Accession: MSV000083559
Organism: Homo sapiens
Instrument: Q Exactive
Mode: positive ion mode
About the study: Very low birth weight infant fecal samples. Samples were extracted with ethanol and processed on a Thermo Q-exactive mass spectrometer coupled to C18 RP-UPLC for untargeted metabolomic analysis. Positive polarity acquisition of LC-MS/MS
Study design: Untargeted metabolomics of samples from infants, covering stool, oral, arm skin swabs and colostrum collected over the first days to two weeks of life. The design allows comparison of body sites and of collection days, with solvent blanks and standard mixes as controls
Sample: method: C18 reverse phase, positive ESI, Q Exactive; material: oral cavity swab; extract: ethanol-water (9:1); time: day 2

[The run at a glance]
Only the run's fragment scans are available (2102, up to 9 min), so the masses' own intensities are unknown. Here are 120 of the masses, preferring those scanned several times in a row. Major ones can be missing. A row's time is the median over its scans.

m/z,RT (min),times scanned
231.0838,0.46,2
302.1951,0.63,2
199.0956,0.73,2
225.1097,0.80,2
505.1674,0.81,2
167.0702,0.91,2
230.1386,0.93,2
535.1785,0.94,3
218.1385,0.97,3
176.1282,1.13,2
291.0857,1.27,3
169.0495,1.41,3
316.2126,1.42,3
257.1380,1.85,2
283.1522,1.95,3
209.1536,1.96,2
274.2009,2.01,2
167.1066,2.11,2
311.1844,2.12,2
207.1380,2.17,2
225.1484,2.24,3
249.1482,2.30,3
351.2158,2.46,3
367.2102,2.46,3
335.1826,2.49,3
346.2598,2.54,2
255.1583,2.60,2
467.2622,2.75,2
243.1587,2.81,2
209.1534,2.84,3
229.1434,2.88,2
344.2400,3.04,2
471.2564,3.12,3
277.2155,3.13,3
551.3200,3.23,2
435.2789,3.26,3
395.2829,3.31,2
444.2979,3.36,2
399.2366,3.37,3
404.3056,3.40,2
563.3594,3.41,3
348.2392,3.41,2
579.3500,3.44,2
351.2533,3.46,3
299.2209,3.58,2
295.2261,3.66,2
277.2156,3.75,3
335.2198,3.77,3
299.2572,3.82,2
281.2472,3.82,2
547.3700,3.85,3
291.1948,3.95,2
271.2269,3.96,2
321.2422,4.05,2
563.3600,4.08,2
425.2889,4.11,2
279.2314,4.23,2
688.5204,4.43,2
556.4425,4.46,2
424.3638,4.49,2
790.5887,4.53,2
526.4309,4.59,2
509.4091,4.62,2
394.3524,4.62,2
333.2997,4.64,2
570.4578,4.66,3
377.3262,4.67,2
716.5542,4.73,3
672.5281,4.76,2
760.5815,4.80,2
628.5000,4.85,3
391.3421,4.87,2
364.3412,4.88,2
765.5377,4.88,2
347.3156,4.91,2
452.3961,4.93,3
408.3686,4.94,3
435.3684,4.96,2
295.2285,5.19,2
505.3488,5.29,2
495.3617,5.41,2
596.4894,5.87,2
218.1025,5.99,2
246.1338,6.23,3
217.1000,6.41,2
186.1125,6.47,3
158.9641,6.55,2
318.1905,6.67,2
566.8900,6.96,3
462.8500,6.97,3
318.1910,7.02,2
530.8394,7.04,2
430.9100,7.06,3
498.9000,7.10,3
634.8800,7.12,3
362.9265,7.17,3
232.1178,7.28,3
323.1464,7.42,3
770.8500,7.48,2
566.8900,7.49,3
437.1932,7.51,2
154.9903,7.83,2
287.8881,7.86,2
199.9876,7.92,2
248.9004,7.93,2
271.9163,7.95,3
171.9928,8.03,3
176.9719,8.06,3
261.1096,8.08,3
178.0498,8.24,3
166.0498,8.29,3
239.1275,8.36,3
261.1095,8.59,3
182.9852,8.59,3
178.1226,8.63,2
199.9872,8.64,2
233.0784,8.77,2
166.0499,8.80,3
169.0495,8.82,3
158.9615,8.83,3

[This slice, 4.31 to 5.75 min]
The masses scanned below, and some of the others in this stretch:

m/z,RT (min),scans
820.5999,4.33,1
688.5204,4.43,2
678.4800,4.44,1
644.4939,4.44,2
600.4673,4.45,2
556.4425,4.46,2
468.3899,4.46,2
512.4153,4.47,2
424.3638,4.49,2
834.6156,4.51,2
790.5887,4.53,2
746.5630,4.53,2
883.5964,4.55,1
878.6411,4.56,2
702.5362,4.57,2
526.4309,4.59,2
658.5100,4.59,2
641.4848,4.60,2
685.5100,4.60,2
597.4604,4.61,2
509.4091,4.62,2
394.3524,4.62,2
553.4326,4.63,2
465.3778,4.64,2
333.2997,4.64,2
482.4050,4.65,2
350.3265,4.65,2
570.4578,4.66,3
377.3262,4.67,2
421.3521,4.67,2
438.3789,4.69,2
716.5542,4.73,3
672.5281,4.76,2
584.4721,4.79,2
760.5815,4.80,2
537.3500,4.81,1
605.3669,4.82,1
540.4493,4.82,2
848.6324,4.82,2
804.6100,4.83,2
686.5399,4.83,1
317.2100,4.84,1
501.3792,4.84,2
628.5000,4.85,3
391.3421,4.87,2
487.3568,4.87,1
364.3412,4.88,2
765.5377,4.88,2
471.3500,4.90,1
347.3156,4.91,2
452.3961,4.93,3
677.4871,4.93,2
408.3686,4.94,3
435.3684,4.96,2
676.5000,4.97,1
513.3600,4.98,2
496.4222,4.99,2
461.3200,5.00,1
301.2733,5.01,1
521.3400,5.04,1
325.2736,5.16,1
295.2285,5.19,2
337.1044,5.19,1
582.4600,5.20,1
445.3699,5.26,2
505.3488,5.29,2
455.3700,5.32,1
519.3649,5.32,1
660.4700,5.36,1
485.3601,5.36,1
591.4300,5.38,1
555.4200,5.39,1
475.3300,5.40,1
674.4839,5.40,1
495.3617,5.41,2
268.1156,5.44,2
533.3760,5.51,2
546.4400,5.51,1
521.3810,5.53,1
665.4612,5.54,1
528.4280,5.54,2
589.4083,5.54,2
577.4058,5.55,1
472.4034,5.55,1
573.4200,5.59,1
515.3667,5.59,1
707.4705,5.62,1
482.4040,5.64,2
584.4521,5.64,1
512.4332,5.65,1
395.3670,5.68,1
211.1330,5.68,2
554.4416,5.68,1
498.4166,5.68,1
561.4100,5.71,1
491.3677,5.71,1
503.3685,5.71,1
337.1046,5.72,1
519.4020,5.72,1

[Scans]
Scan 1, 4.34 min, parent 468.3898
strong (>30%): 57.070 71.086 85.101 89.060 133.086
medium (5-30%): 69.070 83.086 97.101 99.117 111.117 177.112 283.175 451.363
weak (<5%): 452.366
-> Neutral losses: NH3 to 451.363. [M+NH4]+ of C24H50O7; a weak lead is Hexaethylene glycol monododecyl ether, CCCCCCCCCCCCOCCOCCOCCOCCOCCOCCO or something close to it. Likely class: Organooxygen compounds.

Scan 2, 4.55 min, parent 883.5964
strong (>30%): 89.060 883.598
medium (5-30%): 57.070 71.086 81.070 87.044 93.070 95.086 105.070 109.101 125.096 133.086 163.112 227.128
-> C43H88NaO16+; most likely C43H88O16 as [M+Na]+. No structure assigned. Another ion of the same compound would help confirm this.

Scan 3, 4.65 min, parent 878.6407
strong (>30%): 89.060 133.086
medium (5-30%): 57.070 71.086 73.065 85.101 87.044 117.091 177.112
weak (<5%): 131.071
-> Comes out with scan 2, and the two masses fit one molecule, C43H88O16, as [M+Na]+ there and [M+NH4]+ here. Fragment formulas: 89.060 C4H9O2+, 85.101 C6H13+, 71.086 C5H11+, 57.070 C4H9+. [M+NH4]+ of C43H88O16; a weak lead is CCCCCCCCCCCCCOCCOCCOCCOCCOCCOCCOCCOCCOCCOCCOCCOCCOCCOCCOCCO or something close to it. Likely class: Organooxygen compounds.
Chance of each structure for C43H88O16 [M+NH4]+: CCCCCCCCCCCCCOCCOCCOCCOCCOCCOCCOCCOCCOCCOCCOCCOCCOCCOCCOCCO (0.28); CC(C)CCCCCCCCCCOCCOCCOCCOCCOCCOCCOCCOCCOCCOCCOCCOCCOCCOCCOCCO (0.07); something else (0.65)

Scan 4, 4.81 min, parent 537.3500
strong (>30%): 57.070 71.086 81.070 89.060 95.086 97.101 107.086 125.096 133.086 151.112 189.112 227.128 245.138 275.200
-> Fragments with one fitting formula: 107.086 C8H11+, 97.101 C7H13+, 89.060 C4H9O2+, 81.070 C6H9+, 71.086 C5H11+.

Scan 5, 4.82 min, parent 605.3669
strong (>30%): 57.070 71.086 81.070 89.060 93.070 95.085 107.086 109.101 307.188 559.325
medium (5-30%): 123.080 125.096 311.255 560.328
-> Neutral losses: C2H6O to 559.325. Fragments with one fitting formula: 109.101 C8H13+, 95.085 C7H11+, 89.060 C4H9O2+, 81.070 C6H9+, 71.086 C5H11+. Candidate ion formulas, none certain: C32H54NaO9+ 0.09.

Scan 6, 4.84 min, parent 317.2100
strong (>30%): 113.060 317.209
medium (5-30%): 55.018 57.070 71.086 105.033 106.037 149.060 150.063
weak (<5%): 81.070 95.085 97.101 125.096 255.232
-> Tentative composition C18H30NaO3+. Another ion of the same compound would help confirm this.

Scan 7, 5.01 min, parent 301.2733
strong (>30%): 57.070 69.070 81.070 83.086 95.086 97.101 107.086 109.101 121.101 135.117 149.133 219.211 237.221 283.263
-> C18H37O3+; most likely C18H36O3 as [M+H]+. No structure assigned. Likely class: Fatty Acyls.
Chance of each structure for C18H36O3 [M+H]+: ethyl 10-hydroxyhexadecanoate, CCCCCCC(O)CCCCCCCCC(=O)OCC (0.09); ethyl 9-hydroxyhexadecanoate, CCCCCCCC(O)CCCCCCCC(=O)OCC (0.05); something else (0.86)

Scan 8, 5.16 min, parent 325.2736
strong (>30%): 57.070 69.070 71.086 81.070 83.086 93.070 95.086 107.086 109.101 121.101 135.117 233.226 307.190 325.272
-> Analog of FA 18:1; mass difference +42.0106, +C2H2O. So [M+H]+ of C20H36O3. The formula is firmer than the structure.

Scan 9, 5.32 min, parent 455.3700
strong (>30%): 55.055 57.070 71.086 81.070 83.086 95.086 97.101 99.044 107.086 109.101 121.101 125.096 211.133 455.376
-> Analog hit: MG 24:1 | [M+H]+ | delta +13.9793 | +O -H2. So [M+H]+ of C27H50O5. The scaffold is a hypothesis.

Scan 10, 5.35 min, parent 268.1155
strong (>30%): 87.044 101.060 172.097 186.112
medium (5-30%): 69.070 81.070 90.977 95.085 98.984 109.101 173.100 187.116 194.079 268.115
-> C11H19NNaO5+; most likely C11H19NO5 as [M+Na]+. No structure assigned. Another ion of the same compound would help confirm this.

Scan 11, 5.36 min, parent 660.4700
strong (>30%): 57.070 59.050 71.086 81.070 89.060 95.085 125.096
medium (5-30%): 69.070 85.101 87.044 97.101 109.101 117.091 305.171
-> Tentative composition C35H66NO10+.

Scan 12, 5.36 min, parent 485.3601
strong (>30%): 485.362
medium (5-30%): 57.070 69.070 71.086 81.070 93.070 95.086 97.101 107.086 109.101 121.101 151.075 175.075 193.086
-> Tentative composition C31H49O4+. This scan alone may not settle the call.

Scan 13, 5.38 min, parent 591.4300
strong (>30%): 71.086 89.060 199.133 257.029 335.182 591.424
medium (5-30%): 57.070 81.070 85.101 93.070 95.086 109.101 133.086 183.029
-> Fragments with one fitting formula: 95.086 C7H11+, 89.060 C4H9O2+, 81.070 C6H9+, 71.086 C5H11+, 57.070 C4H9+.

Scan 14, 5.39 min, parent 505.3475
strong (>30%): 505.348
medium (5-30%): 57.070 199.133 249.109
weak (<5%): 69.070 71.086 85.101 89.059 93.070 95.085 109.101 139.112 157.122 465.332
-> Fragments with one fitting formula: 109.101 C8H13+, 95.085 C7H11+, 89.059 C4H9O2+, 71.086 C5H11+, 57.070 C4H9+. Candidate ion formulas, none certain: C25H49N2O8+ 0.20.

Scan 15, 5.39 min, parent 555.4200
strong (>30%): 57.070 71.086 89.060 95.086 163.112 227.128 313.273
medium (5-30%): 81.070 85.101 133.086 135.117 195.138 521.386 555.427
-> Fragments with one fitting formula: 95.086 C7H11+, 89.060 C4H9O2+, 81.070 C6H9+, 71.086 C5H11+, 57.070 C4H9+.

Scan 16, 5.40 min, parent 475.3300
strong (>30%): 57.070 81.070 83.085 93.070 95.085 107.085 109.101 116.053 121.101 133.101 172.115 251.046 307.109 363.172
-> Fragments with one fitting formula: 109.101 C8H13+, 107.085 C8H11+, 95.085 C7H11+, 81.070 C6H9+, 57.070 C4H9+.

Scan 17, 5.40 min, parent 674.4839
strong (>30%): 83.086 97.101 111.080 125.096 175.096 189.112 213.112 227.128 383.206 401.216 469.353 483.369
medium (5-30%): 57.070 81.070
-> Tentative composition C36H68NO10+.

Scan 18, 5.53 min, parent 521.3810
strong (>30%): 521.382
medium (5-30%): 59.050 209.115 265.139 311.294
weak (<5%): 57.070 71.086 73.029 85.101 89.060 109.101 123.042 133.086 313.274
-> Tentative composition C29H54NaO6+.

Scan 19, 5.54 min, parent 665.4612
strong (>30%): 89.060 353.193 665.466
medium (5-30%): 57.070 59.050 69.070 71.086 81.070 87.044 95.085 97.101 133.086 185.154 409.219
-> Fragments with one fitting formula: 95.085 C7H11+, 89.060 C4H9O2+, 87.044 C4H7O2+, 71.086 C5H11+, 57.070 C4H9+.

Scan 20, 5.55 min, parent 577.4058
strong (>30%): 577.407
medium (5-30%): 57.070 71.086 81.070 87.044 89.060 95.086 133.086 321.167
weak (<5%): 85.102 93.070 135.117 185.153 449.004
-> Tentative composition C32H58NaO7+.

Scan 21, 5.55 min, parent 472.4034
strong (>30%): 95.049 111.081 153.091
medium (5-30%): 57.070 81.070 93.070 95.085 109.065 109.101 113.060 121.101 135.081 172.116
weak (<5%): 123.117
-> Fragments with one fitting formula: 109.101 C8H13+, 95.085 C7H11+, 93.070 C7H9+, 81.070 C6H9+, 57.070 C4H9+.

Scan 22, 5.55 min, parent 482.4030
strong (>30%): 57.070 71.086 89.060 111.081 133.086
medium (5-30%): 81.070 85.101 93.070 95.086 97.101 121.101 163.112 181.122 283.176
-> C25H56NO7+; most likely C25H52O7 as [M+NH4]+. No structure assigned. Likely class: Organooxygen compounds. This scan alone may not settle the call.
Chance of each structure for C25H52O7 [M+NH4]+: CCCCCCCCCCCCCOCCOCCOCCOCCOCCOCCO (0.43); something else (0.57)

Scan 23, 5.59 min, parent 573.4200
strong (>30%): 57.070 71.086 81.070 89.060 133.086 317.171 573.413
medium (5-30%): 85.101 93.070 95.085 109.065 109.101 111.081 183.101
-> Fragments with one fitting formula: 95.085 C7H11+, 89.060 C4H9O2+, 81.070 C6H9+, 71.086 C5H11+, 57.070 C4H9+.

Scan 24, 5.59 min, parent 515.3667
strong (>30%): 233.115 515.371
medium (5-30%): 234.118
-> C30H52NaO5+; most likely C30H52O5 as [M+Na]+. No structure assigned.

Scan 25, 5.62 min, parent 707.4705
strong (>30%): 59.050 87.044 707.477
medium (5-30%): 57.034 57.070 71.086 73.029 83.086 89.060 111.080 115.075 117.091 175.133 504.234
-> Tentative composition C38H68NaO10+.

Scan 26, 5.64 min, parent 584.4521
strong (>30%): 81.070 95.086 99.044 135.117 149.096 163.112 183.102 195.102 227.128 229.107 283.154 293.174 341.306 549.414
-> Neutral losses: H2O + NH3 to 549.414. Fragments with one fitting formula: 135.117 C10H15+, 95.086 C7H11+, 81.070 C6H9+. Candidate ion formulas, none certain: C33H62NO7+ 0.63.

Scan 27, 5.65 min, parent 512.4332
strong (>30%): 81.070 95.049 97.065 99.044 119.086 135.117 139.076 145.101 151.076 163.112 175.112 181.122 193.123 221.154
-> Assigned ions: 221.154 C14H21O2+, 181.122 C11H17O2+, 163.112 C11H15O+, 145.101 C11H13+, 139.076 C8H11O2+, 81.070 C6H9+. C30H58NO5+; most likely C30H54O5 as [M+NH4]+. No structure assigned.

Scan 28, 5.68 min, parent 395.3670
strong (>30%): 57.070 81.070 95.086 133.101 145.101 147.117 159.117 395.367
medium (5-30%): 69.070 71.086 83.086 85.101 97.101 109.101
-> C29H47+; most likely C29H50O2 as [M+H-2H2O]+. No structure assigned. Likely class: Steroids and steroid derivatives.

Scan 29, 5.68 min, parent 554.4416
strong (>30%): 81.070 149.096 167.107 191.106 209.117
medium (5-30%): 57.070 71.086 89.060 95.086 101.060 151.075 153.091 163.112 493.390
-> Fragments with one fitting formula: 163.112 C11H15O+, 95.086 C7H11+, 89.060 C4H9O2+, 81.070 C6H9+, 71.086 C5H11+. Candidate ion formulas, none certain: C32H60NO6+ 0.75. The first would be C32H56O6 as [M+NH4]+.

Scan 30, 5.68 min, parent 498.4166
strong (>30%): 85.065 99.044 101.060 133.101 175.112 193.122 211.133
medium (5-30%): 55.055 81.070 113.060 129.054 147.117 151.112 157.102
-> Tentative composition C29H56NO5+. Another ion of the same compound would help confirm this.

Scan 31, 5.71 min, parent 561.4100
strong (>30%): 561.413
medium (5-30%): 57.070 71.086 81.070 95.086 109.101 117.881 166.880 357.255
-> Tentative composition C32H58NaO6+. Another ion of the same compound would help confirm this.

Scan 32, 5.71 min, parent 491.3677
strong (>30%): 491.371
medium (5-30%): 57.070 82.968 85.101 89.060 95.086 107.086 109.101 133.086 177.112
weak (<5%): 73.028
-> C28H52NaO5+; most likely C28H52O5 as [M+Na]+. No structure assigned. This scan alone may not settle the call.

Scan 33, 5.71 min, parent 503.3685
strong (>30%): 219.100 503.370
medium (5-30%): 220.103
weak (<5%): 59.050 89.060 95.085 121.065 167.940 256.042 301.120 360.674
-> Fragments with one fitting formula: 95.085 C7H11+, 89.060 C4H9O2+, 59.050 C3H7O+.

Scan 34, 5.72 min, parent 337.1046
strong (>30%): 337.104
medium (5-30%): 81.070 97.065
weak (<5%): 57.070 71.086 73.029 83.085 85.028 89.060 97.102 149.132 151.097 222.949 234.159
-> Tentative composition C18H18NaO5+. This scan alone may not settle the call.

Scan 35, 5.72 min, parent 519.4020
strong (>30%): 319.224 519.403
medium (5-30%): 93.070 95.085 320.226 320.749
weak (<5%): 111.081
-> Fragments with one fitting formula: 95.085 C7H11+, 93.070 C7H9+.

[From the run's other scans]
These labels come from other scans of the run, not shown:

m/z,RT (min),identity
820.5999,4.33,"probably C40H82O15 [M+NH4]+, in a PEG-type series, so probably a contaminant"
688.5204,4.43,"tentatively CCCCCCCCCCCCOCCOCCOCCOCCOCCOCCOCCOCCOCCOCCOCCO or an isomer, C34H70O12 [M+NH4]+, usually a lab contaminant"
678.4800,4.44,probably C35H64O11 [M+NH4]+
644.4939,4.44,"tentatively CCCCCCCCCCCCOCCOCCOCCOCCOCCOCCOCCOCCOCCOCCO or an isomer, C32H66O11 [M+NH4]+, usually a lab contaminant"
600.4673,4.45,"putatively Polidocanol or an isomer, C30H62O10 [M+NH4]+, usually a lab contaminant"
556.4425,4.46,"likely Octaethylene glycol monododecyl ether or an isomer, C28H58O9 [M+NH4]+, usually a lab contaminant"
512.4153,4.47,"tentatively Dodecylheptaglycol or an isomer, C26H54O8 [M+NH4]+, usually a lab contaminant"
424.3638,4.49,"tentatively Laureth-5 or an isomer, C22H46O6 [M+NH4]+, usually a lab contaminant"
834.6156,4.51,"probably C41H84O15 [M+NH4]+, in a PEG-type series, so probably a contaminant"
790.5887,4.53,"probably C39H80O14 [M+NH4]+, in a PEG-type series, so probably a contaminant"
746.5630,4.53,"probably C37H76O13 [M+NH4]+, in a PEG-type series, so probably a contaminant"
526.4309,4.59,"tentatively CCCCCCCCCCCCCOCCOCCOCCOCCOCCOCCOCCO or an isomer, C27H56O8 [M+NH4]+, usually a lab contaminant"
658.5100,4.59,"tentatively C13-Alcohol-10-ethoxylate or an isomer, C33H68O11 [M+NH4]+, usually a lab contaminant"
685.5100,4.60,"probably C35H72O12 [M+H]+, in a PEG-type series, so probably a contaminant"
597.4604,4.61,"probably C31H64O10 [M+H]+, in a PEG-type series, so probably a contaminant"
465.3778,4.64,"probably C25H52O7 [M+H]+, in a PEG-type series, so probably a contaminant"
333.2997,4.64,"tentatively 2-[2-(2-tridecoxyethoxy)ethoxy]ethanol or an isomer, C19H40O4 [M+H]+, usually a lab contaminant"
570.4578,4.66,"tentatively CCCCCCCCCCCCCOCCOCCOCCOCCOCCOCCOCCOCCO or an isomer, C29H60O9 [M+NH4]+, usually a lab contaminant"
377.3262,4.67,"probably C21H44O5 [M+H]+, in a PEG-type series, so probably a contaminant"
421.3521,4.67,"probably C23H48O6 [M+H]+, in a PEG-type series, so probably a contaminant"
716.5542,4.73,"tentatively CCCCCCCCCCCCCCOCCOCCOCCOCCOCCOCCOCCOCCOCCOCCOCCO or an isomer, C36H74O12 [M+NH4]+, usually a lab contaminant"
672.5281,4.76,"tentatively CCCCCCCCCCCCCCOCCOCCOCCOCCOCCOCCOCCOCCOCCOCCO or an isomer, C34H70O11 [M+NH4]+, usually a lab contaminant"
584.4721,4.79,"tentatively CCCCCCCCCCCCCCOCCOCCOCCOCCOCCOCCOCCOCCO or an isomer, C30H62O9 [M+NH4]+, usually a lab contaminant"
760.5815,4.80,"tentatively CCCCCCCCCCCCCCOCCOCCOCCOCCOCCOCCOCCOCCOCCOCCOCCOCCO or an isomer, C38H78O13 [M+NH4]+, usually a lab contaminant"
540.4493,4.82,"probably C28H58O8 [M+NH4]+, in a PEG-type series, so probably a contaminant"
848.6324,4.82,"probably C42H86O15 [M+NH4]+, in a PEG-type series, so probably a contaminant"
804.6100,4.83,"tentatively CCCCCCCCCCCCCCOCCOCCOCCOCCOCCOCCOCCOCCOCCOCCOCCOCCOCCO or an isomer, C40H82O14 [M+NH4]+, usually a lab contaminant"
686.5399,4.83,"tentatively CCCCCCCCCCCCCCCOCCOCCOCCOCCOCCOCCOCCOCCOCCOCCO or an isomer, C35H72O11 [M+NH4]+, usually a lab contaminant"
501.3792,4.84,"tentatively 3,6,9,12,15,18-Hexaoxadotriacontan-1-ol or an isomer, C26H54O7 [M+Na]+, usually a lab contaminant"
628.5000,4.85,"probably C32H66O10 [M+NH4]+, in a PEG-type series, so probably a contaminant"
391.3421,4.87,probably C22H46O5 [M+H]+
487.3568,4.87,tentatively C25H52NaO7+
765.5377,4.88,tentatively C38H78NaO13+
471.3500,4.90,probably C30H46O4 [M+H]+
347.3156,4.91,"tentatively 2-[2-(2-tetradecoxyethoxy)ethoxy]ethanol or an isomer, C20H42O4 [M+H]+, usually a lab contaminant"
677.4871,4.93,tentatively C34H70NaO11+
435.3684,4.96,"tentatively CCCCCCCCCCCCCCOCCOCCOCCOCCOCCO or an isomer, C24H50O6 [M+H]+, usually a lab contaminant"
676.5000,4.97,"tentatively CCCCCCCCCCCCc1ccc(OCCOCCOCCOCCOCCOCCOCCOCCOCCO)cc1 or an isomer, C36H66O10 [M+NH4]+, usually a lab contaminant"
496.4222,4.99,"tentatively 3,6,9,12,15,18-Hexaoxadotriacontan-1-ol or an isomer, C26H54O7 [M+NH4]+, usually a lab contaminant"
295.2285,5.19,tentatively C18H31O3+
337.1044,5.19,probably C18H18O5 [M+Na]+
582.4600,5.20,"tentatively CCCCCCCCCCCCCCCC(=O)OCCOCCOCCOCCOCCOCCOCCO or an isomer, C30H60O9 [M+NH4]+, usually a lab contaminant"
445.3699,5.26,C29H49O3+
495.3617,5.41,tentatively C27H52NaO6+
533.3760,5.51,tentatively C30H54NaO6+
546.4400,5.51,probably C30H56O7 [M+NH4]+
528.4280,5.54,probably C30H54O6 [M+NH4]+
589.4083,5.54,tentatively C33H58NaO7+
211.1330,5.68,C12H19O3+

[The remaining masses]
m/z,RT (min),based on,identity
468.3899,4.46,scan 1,"tentatively Hexaethylene glycol monododecyl ether or an isomer, C24H50O7 [M+NH4]+, usually a lab contaminant"
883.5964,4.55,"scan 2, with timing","probably [M+Na]+ of the molecule that gives 878.6411 (C43H88O16), usually a lab contaminant"
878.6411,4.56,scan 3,"tentatively CCCCCCCCCCCCCOCCOCCOCCOCCOCCOCCOCCOCCOCCOCCOCCOCCOCCOCCOCCO or an isomer, C43H88O16 [M+NH4]+, usually a lab contaminant"
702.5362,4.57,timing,"probably [M+NH4]+ of the molecule that gives 685.5100 (C35H72O12), in a PEG-type series, so probably a contaminant"
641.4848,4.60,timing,"probably [M+H]+ of the molecule that gives 658.5100 (tentatively C13-Alcohol-10-ethoxylate or an isomer), usually a lab contaminant"
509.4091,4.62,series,"likely a PEG-type polymer or detergent, one of a series 44.026 Da apart in neutral mass"
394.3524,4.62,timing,"probably [M+NH4]+ of the molecule that gives 377.3262 (C21H44O5), in a PEG-type series, so probably a contaminant"
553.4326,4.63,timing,"probably [M+H]+ of the molecule that gives 570.4578 (tentatively CCCCCCCCCCCCCOCCOCCOCCOCCOCCOCCOCCOCCO or an isomer), usually a lab contaminant"
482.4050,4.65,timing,"probably [M+NH4]+ of the molecule that gives 465.3778 (C25H52O7), in a PEG-type series, so probably a contaminant"
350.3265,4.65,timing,"probably [M+NH4]+ of the molecule that gives 333.2997 (tentatively 2-[2-(2-tridecoxyethoxy)ethoxy]ethanol or an isomer), usually a lab contaminant"
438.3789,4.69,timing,"probably [M+NH4]+ of the molecule that gives 421.3521 (C23H48O6), in a PEG-type series, so probably a contaminant"
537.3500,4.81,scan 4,not assigned
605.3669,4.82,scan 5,not assigned
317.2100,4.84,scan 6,tentatively C18H30NaO3+
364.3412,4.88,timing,"probably [M+NH4]+ of the molecule that gives 347.3156 (tentatively 2-[2-(2-tetradecoxyethoxy)ethoxy]ethanol or an isomer), usually a lab contaminant"
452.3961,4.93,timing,"probably [M+NH4]+ of the molecule that gives 435.3684 (tentatively CCCCCCCCCCCCCCOCCOCCOCCOCCOCCO or an isomer), usually a lab contaminant"
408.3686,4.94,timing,probably [M+NH4]+ of the molecule that gives 391.3421 (C22H46O5)
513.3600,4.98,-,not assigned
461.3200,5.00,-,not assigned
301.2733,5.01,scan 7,probably C18H36O3 [M+H]+
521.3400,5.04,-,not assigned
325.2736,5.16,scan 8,probably C20H36O3 [M+H]+
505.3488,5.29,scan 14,not assigned
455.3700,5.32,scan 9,probably C27H50O5 [M+H]+
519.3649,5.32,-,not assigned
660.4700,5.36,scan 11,tentatively C35H66NO10+
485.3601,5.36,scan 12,tentatively C31H49O4+
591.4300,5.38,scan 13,not assigned
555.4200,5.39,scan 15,not assigned
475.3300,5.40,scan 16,not assigned
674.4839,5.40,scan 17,tentatively C36H68NO10+
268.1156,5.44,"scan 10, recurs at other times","probably C11H19NO5 [M+Na]+ (perhaps background, or a peak's tail)"
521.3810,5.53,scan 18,tentatively C29H54NaO6+
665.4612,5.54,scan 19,not assigned
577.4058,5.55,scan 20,tentatively C32H58NaO7+
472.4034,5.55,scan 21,not assigned
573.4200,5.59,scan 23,not assigned
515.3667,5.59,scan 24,probably C30H52O5 [M+Na]+
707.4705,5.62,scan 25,tentatively C38H68NaO10+
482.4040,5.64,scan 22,probably C25H52O7 [M+NH4]+
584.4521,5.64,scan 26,not assigned
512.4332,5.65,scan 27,probably C30H54O5 [M+NH4]+
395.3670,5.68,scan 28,probably C29H50O2 [M+H-2H2O]+
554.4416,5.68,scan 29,not assigned
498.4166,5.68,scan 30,tentatively C29H56NO5+
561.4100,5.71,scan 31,tentatively C32H58NaO6+
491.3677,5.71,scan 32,probably C28H52O5 [M+Na]+
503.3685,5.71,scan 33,not assigned
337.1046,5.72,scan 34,tentatively C18H18NaO5+
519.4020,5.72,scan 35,not assigned

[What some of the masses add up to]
- At 4.56 min, 2 masses probably come from one molecule, tentatively CCCCCCCCCCCCCOCCOCCOCCOCCOCCOCCOCCOCCOCCOCCOCCOCCOCCOCCOCCO or an isomer (C43H88O16), usually a lab contaminant: 878.6411 [M+NH4]+ and 883.5964 [M+Na]+.
- At 4.59 min, 2 masses probably come from one molecule, tentatively C13-Alcohol-10-ethoxylate or an isomer (C33H68O11), usually a lab contaminant: 658.5100 [M+NH4]+ and 641.4848 [M+H]+.
- At 4.60 min, 2 masses probably come from one molecule, C35H72O12, in a PEG-type series, so probably a contaminant: 685.5100 [M+H]+ and 702.5362 [M+NH4]+.
- At 4.64 min, 2 masses probably come from one molecule, C25H52O7, in a PEG-type series, so probably a contaminant: 465.3778 [M+H]+ and 482.4050 [M+NH4]+.
- At 4.64 min, 2 masses probably come from one molecule, tentatively 2-[2-(2-tridecoxyethoxy)ethoxy]ethanol or an isomer (C19H40O4), usually a lab contaminant: 333.2997 [M+H]+ and 350.3265 [M+NH4]+.
- At 4.66 min, 2 masses probably come from one molecule, tentatively CCCCCCCCCCCCCOCCOCCOCCOCCOCCOCCOCCOCCO or an isomer (C29H60O9), usually a lab contaminant: 570.4578 [M+NH4]+ and 553.4326 [M+H]+.
- At 4.67 min, 2 masses probably come from one molecule, C21H44O5, in a PEG-type series, so probably a contaminant: 377.3262 [M+H]+ and 394.3524 [M+NH4]+.
- At 4.67 min, 2 masses probably come from one molecule, C23H48O6, in a PEG-type series, so probably a contaminant: 421.3521 [M+H]+ and 438.3789 [M+NH4]+.
- At 4.87 min, 2 masses probably come from one molecule, C22H46O5: 391.3421 [M+H]+ and 408.3686 [M+NH4]+.
- At 4.91 min, 2 masses probably come from one molecule, tentatively 2-[2-(2-tetradecoxyethoxy)ethoxy]ethanol or an isomer (C20H42O4), usually a lab contaminant: 347.3156 [M+H]+ and 364.3412 [M+NH4]+.
- At 4.96 min, 2 masses probably come from one molecule, tentatively CCCCCCCCCCCCCCOCCOCCOCCOCCOCCO or an isomer (C24H50O6), usually a lab contaminant: 435.3684 [M+H]+ and 452.3961 [M+NH4]+.